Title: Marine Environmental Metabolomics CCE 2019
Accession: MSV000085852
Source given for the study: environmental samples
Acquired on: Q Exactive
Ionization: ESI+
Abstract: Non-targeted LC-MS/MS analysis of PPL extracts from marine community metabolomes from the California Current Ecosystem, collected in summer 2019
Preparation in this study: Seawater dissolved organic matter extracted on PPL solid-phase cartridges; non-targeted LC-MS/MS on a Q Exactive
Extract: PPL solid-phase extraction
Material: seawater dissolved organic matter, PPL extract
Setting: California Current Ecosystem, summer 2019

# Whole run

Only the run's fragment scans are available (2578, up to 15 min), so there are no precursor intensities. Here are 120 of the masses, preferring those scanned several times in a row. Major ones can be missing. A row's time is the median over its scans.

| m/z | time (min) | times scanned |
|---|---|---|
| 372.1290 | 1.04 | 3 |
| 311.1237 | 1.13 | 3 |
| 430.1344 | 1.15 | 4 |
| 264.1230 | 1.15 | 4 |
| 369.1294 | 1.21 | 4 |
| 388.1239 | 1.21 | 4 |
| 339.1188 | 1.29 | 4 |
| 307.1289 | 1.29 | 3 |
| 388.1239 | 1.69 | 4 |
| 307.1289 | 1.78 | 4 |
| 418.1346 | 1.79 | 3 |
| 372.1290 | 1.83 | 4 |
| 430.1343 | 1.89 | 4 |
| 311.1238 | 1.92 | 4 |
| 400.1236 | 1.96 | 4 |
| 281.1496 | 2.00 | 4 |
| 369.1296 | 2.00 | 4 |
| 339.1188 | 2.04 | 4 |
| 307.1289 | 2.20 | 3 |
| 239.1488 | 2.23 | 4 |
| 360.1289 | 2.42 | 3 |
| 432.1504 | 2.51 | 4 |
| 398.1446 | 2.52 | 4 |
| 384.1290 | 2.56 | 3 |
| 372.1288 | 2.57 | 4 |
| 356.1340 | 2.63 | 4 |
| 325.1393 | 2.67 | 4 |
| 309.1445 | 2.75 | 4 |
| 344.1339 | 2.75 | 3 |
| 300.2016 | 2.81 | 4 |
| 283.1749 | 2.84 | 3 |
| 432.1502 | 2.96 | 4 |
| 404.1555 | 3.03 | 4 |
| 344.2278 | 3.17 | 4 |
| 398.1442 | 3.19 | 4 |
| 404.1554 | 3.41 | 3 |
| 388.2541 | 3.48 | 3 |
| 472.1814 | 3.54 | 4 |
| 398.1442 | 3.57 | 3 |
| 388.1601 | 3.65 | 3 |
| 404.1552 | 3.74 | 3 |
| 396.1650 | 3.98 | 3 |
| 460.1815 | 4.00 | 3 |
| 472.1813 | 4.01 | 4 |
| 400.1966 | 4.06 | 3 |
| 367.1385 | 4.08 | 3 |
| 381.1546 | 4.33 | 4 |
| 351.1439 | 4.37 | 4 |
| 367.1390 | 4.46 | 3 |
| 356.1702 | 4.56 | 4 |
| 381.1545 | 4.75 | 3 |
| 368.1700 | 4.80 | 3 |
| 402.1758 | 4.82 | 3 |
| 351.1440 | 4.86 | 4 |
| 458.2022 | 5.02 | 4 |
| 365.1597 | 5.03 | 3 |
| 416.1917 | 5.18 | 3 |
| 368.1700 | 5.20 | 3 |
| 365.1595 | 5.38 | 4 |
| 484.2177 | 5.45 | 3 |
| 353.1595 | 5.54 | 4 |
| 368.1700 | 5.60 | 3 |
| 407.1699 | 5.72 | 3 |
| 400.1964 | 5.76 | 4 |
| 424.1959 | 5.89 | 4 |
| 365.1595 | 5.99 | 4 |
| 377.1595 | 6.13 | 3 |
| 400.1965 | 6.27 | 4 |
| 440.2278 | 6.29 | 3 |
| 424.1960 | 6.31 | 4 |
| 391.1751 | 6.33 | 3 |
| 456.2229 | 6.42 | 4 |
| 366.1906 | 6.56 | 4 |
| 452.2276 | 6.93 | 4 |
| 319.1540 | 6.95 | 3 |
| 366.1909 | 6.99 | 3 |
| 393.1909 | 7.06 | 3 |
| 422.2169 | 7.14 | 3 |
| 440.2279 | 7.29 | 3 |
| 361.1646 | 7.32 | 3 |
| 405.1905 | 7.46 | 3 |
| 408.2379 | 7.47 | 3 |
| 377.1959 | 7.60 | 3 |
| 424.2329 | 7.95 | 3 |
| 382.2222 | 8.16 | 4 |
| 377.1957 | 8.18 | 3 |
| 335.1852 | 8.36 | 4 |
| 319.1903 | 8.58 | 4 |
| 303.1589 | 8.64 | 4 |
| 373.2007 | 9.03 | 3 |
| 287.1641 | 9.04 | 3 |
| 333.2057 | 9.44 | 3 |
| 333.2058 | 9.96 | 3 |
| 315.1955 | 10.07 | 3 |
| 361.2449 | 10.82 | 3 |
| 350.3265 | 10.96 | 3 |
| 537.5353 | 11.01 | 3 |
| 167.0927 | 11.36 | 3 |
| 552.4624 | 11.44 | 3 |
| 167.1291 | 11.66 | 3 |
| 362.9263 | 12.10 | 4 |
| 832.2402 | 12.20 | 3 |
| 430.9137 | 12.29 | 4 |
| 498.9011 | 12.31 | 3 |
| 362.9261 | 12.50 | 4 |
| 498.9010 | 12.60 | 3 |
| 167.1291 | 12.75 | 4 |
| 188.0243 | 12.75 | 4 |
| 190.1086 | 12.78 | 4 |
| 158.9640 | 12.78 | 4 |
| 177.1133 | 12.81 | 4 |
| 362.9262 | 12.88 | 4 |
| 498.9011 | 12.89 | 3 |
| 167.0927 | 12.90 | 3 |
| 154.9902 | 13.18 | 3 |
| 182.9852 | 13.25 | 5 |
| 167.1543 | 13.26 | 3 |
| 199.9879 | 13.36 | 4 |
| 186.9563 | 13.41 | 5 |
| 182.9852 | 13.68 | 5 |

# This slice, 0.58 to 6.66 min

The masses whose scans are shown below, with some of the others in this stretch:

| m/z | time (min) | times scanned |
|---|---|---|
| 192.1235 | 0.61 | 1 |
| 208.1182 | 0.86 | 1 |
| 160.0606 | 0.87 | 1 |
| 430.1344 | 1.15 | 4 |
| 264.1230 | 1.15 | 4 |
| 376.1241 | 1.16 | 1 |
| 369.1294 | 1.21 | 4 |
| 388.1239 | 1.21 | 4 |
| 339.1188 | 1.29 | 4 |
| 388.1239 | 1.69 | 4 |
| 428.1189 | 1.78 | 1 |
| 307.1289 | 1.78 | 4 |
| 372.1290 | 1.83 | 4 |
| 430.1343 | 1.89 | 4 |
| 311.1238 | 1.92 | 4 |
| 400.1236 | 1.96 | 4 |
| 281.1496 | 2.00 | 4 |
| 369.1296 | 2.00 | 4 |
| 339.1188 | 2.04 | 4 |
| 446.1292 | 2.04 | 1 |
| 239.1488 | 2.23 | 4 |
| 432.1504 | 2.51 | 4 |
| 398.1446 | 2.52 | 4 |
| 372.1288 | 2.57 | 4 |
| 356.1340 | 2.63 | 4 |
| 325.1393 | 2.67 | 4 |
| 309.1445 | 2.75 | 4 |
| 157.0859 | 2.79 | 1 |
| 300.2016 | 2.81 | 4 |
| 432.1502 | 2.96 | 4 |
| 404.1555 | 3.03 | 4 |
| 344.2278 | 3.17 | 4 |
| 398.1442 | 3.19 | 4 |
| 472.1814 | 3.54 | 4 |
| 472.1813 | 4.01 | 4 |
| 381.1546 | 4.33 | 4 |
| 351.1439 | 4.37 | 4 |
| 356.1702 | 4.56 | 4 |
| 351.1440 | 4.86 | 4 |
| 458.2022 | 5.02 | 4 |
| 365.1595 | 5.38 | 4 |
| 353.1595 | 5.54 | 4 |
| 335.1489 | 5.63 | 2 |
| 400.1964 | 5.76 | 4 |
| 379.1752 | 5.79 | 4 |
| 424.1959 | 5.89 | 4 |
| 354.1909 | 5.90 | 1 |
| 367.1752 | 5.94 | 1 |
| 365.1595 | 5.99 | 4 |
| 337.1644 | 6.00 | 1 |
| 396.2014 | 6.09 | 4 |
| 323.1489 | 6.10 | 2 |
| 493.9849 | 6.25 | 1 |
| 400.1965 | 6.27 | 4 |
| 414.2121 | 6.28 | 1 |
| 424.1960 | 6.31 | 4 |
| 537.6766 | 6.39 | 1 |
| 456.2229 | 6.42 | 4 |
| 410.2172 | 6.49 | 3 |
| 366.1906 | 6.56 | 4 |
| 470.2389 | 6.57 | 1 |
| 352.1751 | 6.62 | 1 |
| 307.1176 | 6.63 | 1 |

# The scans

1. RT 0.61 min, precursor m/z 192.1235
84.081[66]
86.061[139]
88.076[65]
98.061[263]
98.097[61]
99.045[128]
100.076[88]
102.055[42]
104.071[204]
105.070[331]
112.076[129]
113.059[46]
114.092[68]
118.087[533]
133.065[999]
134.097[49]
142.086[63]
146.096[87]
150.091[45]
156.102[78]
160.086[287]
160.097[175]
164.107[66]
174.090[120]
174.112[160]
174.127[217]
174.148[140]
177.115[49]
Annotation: C8H18NO4+; most likely C8H17NO4 as [M+H]+. No structure assigned.

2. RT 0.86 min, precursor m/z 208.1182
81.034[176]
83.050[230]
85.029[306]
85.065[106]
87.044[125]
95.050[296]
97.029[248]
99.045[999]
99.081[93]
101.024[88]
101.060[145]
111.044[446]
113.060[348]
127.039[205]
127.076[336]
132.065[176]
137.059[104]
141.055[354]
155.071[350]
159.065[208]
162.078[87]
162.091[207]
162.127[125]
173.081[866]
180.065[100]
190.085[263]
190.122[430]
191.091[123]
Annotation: Composition C8H18NO5+; not identified further.
Peak assignments: m/z 81.034 C5H5O+; m/z 83.050 C5H7O+; m/z 85.029 C4H5O2+; m/z 85.065 C5H9O+; m/z 87.044 C4H7O2+; m/z 95.050 C6H7O+; m/z 97.029 C5H5O2+; m/z 99.045 C5H7O2+; m/z 99.081 C6H11O+; m/z 101.024 C4H5O3+; m/z 101.060 C5H9O2+; m/z 111.044 C6H7O2+; m/z 113.060 C6H9O2+; m/z 127.039 C6H7O3+; m/z 127.076 C7H11O2+; m/z 137.059 C8H9O2+; m/z 141.055 C7H9O3+; m/z 155.071 C8H11O3+; m/z 159.065 C7H11O4+; m/z 173.081 C8H13O4+

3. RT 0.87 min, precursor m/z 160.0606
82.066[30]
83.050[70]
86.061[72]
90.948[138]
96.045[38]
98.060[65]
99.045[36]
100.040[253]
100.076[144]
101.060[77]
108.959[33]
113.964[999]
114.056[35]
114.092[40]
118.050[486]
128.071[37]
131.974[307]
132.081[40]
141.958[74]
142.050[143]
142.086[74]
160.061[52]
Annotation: C6H10NO4+; most likely C6H9NO4 as [M+H]+. No structure assigned. Some main peaks are unassigned, so the spectrum may be mixed.

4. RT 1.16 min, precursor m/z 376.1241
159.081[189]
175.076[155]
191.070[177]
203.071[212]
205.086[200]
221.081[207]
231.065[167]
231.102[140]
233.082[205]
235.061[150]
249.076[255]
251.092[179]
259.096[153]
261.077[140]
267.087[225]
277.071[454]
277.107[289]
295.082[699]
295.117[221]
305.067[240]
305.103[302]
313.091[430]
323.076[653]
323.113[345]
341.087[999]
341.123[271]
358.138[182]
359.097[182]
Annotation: C15H22NO10+; most likely C15H18O10 as [M+NH4]+. No structure assigned.
Peak assignments: m/z 159.081 C11H11O+; m/z 175.076 C11H11O2+; m/z 191.070 C11H11O3+; m/z 203.071 C12H11O3+; m/z 205.086 C12H13O3+; m/z 221.081 C12H13O4+; m/z 231.065 C13H11O4+; m/z 231.102 C14H15O3+; m/z 233.082 C13H13O4+; m/z 235.061 C12H11O5+; m/z 249.076 C13H13O5+; m/z 251.092 C13H15O5+; m/z 261.077 C14H13O5+; m/z 267.087 C13H15O6+; m/z 277.071 C14H13O6+; m/z 295.082 C14H15O7+; m/z 305.067 C15H13O7+; m/z 341.087 C15H17O9+

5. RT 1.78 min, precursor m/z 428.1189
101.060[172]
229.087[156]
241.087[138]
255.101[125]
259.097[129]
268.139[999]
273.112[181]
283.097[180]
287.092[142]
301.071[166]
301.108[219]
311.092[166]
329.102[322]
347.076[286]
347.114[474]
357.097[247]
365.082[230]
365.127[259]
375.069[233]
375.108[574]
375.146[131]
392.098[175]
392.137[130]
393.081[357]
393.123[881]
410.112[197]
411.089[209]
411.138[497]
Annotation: Neutral losses: 2 H2O to 392.098. By mass alone: 101.060 C5H9O2+. Formula: undetermined. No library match.

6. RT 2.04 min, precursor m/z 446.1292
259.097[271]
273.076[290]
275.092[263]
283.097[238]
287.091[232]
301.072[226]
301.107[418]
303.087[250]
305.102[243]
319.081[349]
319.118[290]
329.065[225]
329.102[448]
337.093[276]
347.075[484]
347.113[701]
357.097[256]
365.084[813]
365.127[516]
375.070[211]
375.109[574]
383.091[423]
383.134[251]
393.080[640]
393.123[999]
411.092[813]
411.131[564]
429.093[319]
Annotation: Ion formula probably C18H24NO12+.

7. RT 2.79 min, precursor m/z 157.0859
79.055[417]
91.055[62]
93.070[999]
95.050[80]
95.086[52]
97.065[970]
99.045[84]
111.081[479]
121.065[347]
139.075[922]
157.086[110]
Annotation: C8H13O3+; most likely C8H12O3 as [M+H]+. No structure assigned.
Structure candidates for C8H12O3 [M+H]+, most likely first: 4-(3-oxobutyl)oxolan-2-one, CC(=O)CCC1COC(=O)C1, p=0.07; 5-(3-oxobutyl)oxolan-2-one, CC(=O)CCC1CCC(=O)O1, p=0.07; 5,5-dimethyl-3,3a,6,6a-tetrahydrofuro[3,2-b]furan-2-one, CC1(C)CC2OC(=O)CC2O1, p=0.06; other, p=0.80
Peak assignments: m/z 79.055 C6H7+; m/z 91.055 C7H7+; m/z 93.070 C7H9+; m/z 95.050 C6H7O+; m/z 95.086 C7H11+; m/z 97.065 C6H9O+; m/z 99.045 C5H7O2+; m/z 111.081 C7H11O+; m/z 121.065 C8H9O+; m/z 139.075 C8H11O2+

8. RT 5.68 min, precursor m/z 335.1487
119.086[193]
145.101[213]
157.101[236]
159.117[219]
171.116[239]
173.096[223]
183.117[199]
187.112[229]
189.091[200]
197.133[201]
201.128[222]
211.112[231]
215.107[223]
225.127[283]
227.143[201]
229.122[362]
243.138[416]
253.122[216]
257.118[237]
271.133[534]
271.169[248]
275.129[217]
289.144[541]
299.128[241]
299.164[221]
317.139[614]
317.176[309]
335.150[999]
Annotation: Composition C18H23O6+; not identified further.
Peak assignments: m/z 119.086 C9H11+; m/z 159.117 C12H15+; m/z 171.116 C13H15+; m/z 183.117 C14H15+; m/z 187.112 C13H15O+; m/z 189.091 C12H13O2+; m/z 197.133 C15H17+; m/z 201.128 C14H17O+; m/z 211.112 C15H15O+; m/z 215.107 C14H15O2+; m/z 225.127 C16H17O+; m/z 227.143 C16H19O+; m/z 229.122 C15H17O2+; m/z 243.138 C16H19O2+; m/z 253.122 C17H17O2+; m/z 257.118 C16H17O3+; m/z 271.133 C17H19O3+; m/z 275.129 C16H19O4+; m/z 289.144 C17H21O4+; m/z 299.128 C18H19O4+; m/z 317.139 C18H21O5+; m/z 335.150 C18H23O6+ (precursor)

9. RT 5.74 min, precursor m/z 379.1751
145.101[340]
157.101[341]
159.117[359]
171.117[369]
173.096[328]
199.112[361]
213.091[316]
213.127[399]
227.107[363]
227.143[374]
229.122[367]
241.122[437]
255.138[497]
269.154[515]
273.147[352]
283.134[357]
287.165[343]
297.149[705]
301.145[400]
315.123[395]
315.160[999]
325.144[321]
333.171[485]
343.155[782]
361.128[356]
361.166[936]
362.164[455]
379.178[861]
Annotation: C20H27O7+; most likely C20H26O7 as [M+H]+. No structure assigned.
Peak assignments: m/z 159.117 C12H15+; m/z 171.117 C13H15+; m/z 199.112 C14H15O+; m/z 213.091 C14H13O2+; m/z 227.107 C15H15O2+; m/z 227.143 C16H19O+; m/z 241.122 C16H17O2+; m/z 255.138 C17H19O2+; m/z 269.154 C18H21O2+; m/z 283.134 C18H19O3+; m/z 287.165 C18H23O3+; m/z 297.149 C19H21O3+; m/z 301.145 C18H21O4+; m/z 315.123 C18H19O5+; m/z 315.160 C19H23O4+; m/z 325.144 C20H21O4+; m/z 333.171 C19H25O5+; m/z 343.155 C20H23O5+; m/z 361.166 C20H25O6+; m/z 379.178 C20H27O7+ (precursor)

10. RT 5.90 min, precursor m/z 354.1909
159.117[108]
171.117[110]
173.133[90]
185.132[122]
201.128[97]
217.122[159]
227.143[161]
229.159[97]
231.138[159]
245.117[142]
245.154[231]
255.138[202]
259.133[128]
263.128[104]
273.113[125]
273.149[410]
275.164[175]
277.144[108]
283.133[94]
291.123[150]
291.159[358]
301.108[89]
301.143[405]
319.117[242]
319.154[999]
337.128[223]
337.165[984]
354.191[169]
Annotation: C18H28NO6+; most likely C18H24O6 as [M+NH4]+. No structure assigned.
Peak assignments: m/z 159.117 C12H15+; m/z 171.117 C13H15+; m/z 173.133 C13H17+; m/z 185.132 C14H17+; m/z 201.128 C14H17O+; m/z 217.122 C14H17O2+; m/z 227.143 C16H19O+; m/z 229.159 C16H21O+; m/z 231.138 C15H19O2+; m/z 245.117 C15H17O3+; m/z 245.154 C16H21O2+; m/z 255.138 C17H19O2+; m/z 263.128 C15H19O4+; m/z 273.113 C16H17O4+; m/z 273.149 C17H21O3+; m/z 275.164 C17H23O3+; m/z 277.144 C16H21O4+; m/z 283.133 C18H19O3+; m/z 291.123 C16H19O5+; m/z 291.159 C17H23O4+; m/z 319.154 C18H23O5+; m/z 354.191 C18H28NO6+ (precursor)

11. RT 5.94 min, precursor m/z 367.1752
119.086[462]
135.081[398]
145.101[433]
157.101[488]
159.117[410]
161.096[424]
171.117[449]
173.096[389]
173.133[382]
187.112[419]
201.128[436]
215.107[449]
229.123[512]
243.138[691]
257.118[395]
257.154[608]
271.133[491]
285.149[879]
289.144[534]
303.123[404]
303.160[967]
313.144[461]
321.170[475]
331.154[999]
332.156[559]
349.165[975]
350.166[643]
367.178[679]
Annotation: Composition C19H27O7+; not identified further.
Peak assignments: m/z 119.086 C9H11+; m/z 135.081 C9H11O+; m/z 159.117 C12H15+; m/z 161.096 C11H13O+; m/z 171.117 C13H15+; m/z 173.133 C13H17+; m/z 187.112 C13H15O+; m/z 201.128 C14H17O+; m/z 215.107 C14H15O2+; m/z 229.123 C15H17O2+; m/z 243.138 C16H19O2+; m/z 257.118 C16H17O3+; m/z 257.154 C17H21O2+; m/z 271.133 C17H19O3+; m/z 285.149 C18H21O3+; m/z 289.144 C17H21O4+; m/z 303.123 C17H19O5+; m/z 303.160 C18H23O4+; m/z 313.144 C19H21O4+; m/z 321.170 C18H25O5+; m/z 331.154 C19H23O5+; m/z 349.165 C19H25O6+; m/z 367.178 C19H27O7+ (precursor)

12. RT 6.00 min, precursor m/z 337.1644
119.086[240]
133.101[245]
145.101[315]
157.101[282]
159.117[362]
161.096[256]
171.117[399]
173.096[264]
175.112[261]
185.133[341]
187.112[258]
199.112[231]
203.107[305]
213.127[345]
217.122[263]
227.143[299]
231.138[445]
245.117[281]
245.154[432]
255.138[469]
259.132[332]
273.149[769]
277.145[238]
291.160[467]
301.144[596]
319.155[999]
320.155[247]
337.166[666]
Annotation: C18H25O6+; most likely C18H24O6 as [M+H]+. No structure assigned.
Peak assignments: m/z 119.086 C9H11+; m/z 133.101 C10H13+; m/z 159.117 C12H15+; m/z 161.096 C11H13O+; m/z 171.117 C13H15+; m/z 175.112 C12H15O+; m/z 185.133 C14H17+; m/z 187.112 C13H15O+; m/z 199.112 C14H15O+; m/z 203.107 C13H15O2+; m/z 213.127 C15H17O+; m/z 227.143 C16H19O+; m/z 231.138 C15H19O2+; m/z 245.154 C16H21O2+; m/z 255.138 C17H19O2+; m/z 273.149 C17H21O3+; m/z 277.145 C16H21O4+; m/z 291.160 C17H23O4+; m/z 301.144 C18H21O4+; m/z 319.155 C18H23O5+; m/z 337.166 C18H25O6+ (precursor)

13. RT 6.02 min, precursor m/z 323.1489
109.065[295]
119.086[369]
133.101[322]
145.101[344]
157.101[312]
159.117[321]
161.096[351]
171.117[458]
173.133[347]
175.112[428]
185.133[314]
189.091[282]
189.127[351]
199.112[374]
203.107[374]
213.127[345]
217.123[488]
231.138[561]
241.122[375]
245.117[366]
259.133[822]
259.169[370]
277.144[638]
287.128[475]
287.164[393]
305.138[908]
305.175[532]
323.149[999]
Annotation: C17H23O6+; most likely C17H22O6 as [M+H]+. No structure assigned.
Peak assignments: m/z 109.065 C7H9O+; m/z 119.086 C9H11+; m/z 133.101 C10H13+; m/z 159.117 C12H15+; m/z 161.096 C11H13O+; m/z 171.117 C13H15+; m/z 173.133 C13H17+; m/z 175.112 C12H15O+; m/z 185.133 C14H17+; m/z 189.091 C12H13O2+; m/z 189.127 C13H17O+; m/z 199.112 C14H15O+; m/z 203.107 C13H15O2+; m/z 213.127 C15H17O+; m/z 217.123 C14H17O2+; m/z 231.138 C15H19O2+; m/z 241.122 C16H17O2+; m/z 245.117 C15H17O3+; m/z 259.133 C16H19O3+; m/z 277.144 C16H21O4+; m/z 287.128 C17H19O4+; m/z 305.138 C17H21O5+; m/z 323.149 C17H23O6+ (precursor)

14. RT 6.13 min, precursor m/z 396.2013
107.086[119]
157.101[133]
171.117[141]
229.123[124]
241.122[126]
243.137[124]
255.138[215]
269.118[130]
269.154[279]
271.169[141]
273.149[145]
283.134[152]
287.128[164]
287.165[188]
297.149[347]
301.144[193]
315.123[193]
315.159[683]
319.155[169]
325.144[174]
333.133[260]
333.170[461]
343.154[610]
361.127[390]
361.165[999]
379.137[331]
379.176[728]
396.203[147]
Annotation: C20H30NO7+; most likely C20H26O7 as [M+NH4]+. No structure assigned.
Peak assignments: m/z 107.086 C8H11+; m/z 171.117 C13H15+; m/z 229.123 C15H17O2+; m/z 255.138 C17H19O2+; m/z 269.118 C17H17O3+; m/z 269.154 C18H21O2+; m/z 273.149 C17H21O3+; m/z 283.134 C18H19O3+; m/z 287.128 C17H19O4+; m/z 287.165 C18H23O3+; m/z 297.149 C19H21O3+; m/z 301.144 C18H21O4+; m/z 315.123 C18H19O5+; m/z 315.159 C19H23O4+; m/z 319.155 C18H23O5+; m/z 325.144 C20H21O4+; m/z 333.170 C19H25O5+; m/z 343.154 C20H23O5+; m/z 361.165 C20H25O6+; m/z 379.176 C20H27O7+; m/z 396.203 C20H30NO7+ (precursor)

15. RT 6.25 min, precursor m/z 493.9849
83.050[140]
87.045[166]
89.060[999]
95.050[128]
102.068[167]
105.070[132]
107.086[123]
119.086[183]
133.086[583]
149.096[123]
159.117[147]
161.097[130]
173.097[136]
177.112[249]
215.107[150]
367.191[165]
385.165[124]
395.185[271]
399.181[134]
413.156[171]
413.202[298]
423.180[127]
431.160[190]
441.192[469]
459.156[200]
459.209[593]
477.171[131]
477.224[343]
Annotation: By mass alone: 159.117 C12H15+, 133.086 C6H13O3+, 119.086 C9H11+, 107.086 C8H11+, 105.070 C8H9+, 95.050 C6H7O+, 89.060 C4H9O2+, 87.045 C4H7O2+, 83.050 C5H7O+. Often a marker: 133.086 (polyethylene glycol unit), 89.060 (polyethylene glycol unit); isomers are possible. Formula: undetermined. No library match.

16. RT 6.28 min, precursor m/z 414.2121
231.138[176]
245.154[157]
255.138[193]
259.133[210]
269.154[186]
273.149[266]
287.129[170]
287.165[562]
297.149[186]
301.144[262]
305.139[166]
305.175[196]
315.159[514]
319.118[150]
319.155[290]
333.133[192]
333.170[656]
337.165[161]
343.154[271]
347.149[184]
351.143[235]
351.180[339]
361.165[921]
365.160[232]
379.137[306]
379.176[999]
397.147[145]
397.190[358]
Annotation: C20H32NO8+; most likely C20H28O8 as [M+NH4]+. No structure assigned.
Peak assignments: m/z 245.154 C16H21O2+; m/z 255.138 C17H19O2+; m/z 269.154 C18H21O2+; m/z 273.149 C17H21O3+; m/z 287.129 C17H19O4+; m/z 287.165 C18H23O3+; m/z 297.149 C19H21O3+; m/z 301.144 C18H21O4+; m/z 305.139 C17H21O5+; m/z 305.175 C18H25O4+; m/z 315.159 C19H23O4+; m/z 319.155 C18H23O5+; m/z 333.170 C19H25O5+; m/z 337.165 C18H25O6+; m/z 343.154 C20H23O5+; m/z 351.180 C19H27O6+; m/z 361.165 C20H25O6+; m/z 365.160 C19H25O7+; m/z 379.176 C20H27O7+

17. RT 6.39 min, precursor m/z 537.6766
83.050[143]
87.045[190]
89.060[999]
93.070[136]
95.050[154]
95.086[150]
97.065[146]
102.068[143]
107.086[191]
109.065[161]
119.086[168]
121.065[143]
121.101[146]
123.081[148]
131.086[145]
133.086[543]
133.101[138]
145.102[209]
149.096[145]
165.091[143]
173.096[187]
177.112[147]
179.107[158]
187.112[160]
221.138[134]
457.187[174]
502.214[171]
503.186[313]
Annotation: By mass alone: 149.096 C10H13O+, 133.086 C6H13O3+, 131.086 C10H11+, 123.081 C8H11O+, 121.101 C9H13+, 121.065 C8H9O+, 119.086 C9H11+, 109.065 C7H9O+, 107.086 C8H11+, 97.065 C6H9O+, 95.086 C7H11+, 95.050 C6H7O+, 93.070 C7H9+, 89.060 C4H9O2+, 87.045 C4H7O2+, 83.050 C5H7O+. Often a marker: 133.086 (polyethylene glycol unit), 89.060 (polyethylene glycol unit); isomers are possible. Formula: undetermined. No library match.

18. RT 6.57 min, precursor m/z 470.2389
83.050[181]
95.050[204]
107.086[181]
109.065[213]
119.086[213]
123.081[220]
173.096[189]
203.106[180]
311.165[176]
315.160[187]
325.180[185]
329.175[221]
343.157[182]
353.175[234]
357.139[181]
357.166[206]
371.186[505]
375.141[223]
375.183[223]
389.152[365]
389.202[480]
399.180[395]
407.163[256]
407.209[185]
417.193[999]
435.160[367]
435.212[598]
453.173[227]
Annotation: C23H36NO9+; most likely C23H32O9 as [M+NH4]+. No structure assigned.
Peak assignments: m/z 83.050 C5H7O+; m/z 95.050 C6H7O+; m/z 107.086 C8H11+; m/z 109.065 C7H9O+; m/z 119.086 C9H11+; m/z 123.081 C8H11O+; m/z 203.106 C13H15O2+; m/z 311.165 C20H23O3+; m/z 325.180 C21H25O3+; m/z 329.175 C20H25O4+; m/z 353.175 C22H25O4+; m/z 371.186 C22H27O5+; m/z 407.209 C22H31O7+; m/z 417.193 C23H29O7+

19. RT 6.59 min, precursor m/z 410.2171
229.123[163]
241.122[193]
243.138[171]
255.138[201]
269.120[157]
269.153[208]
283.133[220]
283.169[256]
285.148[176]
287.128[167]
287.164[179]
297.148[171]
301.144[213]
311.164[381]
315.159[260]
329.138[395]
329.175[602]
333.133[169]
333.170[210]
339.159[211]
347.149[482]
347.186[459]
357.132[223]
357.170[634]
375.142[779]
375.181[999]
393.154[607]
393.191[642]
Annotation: C21H32NO7+; most likely C21H28O7 as [M+NH4]+. No structure assigned.
Peak assignments: m/z 229.123 C15H17O2+; m/z 283.133 C18H19O3+; m/z 283.169 C19H23O2+; m/z 287.164 C18H23O3+; m/z 301.144 C18H21O4+; m/z 311.164 C20H23O3+; m/z 315.159 C19H23O4+; m/z 329.175 C20H25O4+; m/z 333.170 C19H25O5+; m/z 347.186 C20H27O5+; m/z 357.170 C21H25O5+; m/z 375.181 C21H27O6+; m/z 393.191 C21H29O7+

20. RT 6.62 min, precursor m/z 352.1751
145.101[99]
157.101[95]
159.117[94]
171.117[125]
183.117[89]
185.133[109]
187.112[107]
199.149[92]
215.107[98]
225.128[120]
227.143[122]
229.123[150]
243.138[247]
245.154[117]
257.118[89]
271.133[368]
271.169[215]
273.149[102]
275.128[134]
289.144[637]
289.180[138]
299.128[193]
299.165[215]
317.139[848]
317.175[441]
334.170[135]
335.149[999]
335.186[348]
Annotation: C18H26NO6+; most likely C18H22O6 as [M+NH4]+. No structure assigned.
Peak assignments: m/z 159.117 C12H15+; m/z 171.117 C13H15+; m/z 183.117 C14H15+; m/z 185.133 C14H17+; m/z 187.112 C13H15O+; m/z 199.149 C15H19+; m/z 215.107 C14H15O2+; m/z 225.128 C16H17O+; m/z 227.143 C16H19O+; m/z 229.123 C15H17O2+; m/z 243.138 C16H19O2+; m/z 245.154 C16H21O2+; m/z 257.118 C16H17O3+; m/z 271.133 C17H19O3+; m/z 273.149 C17H21O3+; m/z 275.128 C16H19O4+; m/z 289.144 C17H21O4+; m/z 299.128 C18H19O4+; m/z 317.139 C18H21O5+; m/z 335.149 C18H23O6+

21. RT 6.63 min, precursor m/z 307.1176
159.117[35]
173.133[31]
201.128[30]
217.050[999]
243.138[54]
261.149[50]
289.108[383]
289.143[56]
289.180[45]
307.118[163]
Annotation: C16H19O6+; most likely C16H18O6 as [M+H]+. No structure assigned.
Peak assignments: m/z 217.050 C12H9O4+; m/z 289.108 C16H17O5+; m/z 307.118 C16H19O6+ (precursor)

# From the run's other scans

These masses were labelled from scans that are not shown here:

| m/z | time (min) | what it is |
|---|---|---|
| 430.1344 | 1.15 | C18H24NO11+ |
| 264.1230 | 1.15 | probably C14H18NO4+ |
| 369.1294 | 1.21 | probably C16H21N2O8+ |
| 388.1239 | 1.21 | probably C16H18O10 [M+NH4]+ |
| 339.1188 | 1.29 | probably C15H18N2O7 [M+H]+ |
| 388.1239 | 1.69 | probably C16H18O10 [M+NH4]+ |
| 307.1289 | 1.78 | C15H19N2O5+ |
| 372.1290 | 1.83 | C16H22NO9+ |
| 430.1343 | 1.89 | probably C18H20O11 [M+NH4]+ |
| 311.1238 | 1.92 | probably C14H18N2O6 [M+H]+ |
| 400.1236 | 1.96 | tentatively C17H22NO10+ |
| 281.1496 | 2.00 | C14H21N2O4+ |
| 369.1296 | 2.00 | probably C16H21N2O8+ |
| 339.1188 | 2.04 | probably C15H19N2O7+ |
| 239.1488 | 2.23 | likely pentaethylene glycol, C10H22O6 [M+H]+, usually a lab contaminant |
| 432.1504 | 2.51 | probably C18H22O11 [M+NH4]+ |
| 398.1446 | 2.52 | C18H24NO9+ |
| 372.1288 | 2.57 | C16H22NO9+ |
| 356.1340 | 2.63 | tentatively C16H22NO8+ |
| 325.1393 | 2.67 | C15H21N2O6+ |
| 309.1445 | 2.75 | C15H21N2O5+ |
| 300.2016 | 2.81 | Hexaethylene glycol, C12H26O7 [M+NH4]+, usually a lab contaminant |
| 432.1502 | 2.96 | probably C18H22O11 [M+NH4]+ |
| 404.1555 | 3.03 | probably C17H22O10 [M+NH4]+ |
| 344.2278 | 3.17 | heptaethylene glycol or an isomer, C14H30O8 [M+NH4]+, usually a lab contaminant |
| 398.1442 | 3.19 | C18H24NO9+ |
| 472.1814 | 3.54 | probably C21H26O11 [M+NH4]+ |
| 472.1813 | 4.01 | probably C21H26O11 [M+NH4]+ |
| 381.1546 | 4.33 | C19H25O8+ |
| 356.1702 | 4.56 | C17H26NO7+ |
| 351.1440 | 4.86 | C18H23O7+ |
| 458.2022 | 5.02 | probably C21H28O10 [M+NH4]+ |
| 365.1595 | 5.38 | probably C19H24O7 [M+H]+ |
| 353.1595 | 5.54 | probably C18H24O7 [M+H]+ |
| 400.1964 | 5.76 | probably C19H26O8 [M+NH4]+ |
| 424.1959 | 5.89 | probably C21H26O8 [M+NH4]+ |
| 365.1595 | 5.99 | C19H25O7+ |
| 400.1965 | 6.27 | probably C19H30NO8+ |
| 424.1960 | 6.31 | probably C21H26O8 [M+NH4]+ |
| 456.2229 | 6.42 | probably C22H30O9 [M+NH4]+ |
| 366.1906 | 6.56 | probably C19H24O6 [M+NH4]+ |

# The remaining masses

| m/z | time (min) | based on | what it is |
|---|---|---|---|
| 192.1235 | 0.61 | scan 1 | probably C8H17NO4 [M+H]+ |
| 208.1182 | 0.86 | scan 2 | C8H18NO5+ |
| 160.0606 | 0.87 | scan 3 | probably C6H9NO4 [M+H]+ (the spectrum may be mixed) |
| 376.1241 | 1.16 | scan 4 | probably C15H18O10 [M+NH4]+ |
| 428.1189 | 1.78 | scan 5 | unlabelled |
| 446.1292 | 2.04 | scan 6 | tentatively C18H24NO12+ |
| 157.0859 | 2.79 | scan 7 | probably C8H12O3 [M+H]+ |
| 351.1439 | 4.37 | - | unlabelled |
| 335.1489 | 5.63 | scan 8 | C18H23O6+ |
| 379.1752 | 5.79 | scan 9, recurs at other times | probably C20H26O7 [M+H]+ (perhaps background, or a peak's tail) |
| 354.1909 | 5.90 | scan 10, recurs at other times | probably C18H24O6 [M+NH4]+ (perhaps background, or a peak's tail) |
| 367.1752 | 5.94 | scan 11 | C19H27O7+ |
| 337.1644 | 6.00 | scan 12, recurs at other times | probably C18H24O6 [M+H]+ (perhaps background, or a peak's tail) |
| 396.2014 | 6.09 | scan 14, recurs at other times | probably C20H26O7 [M+NH4]+ (perhaps background, or a peak's tail) |
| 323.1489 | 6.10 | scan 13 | probably C17H22O6 [M+H]+ |
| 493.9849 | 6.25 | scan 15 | unlabelled |
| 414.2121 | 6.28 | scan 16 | probably C20H28O8 [M+NH4]+ |
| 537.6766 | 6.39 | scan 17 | unlabelled |
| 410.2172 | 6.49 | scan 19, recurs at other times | probably C21H28O7 [M+NH4]+ (perhaps background, or a peak's tail) |
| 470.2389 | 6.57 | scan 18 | probably C23H32O9 [M+NH4]+ |
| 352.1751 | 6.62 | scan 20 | probably C18H22O6 [M+NH4]+ |
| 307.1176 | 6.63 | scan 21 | probably C16H18O6 [M+H]+ |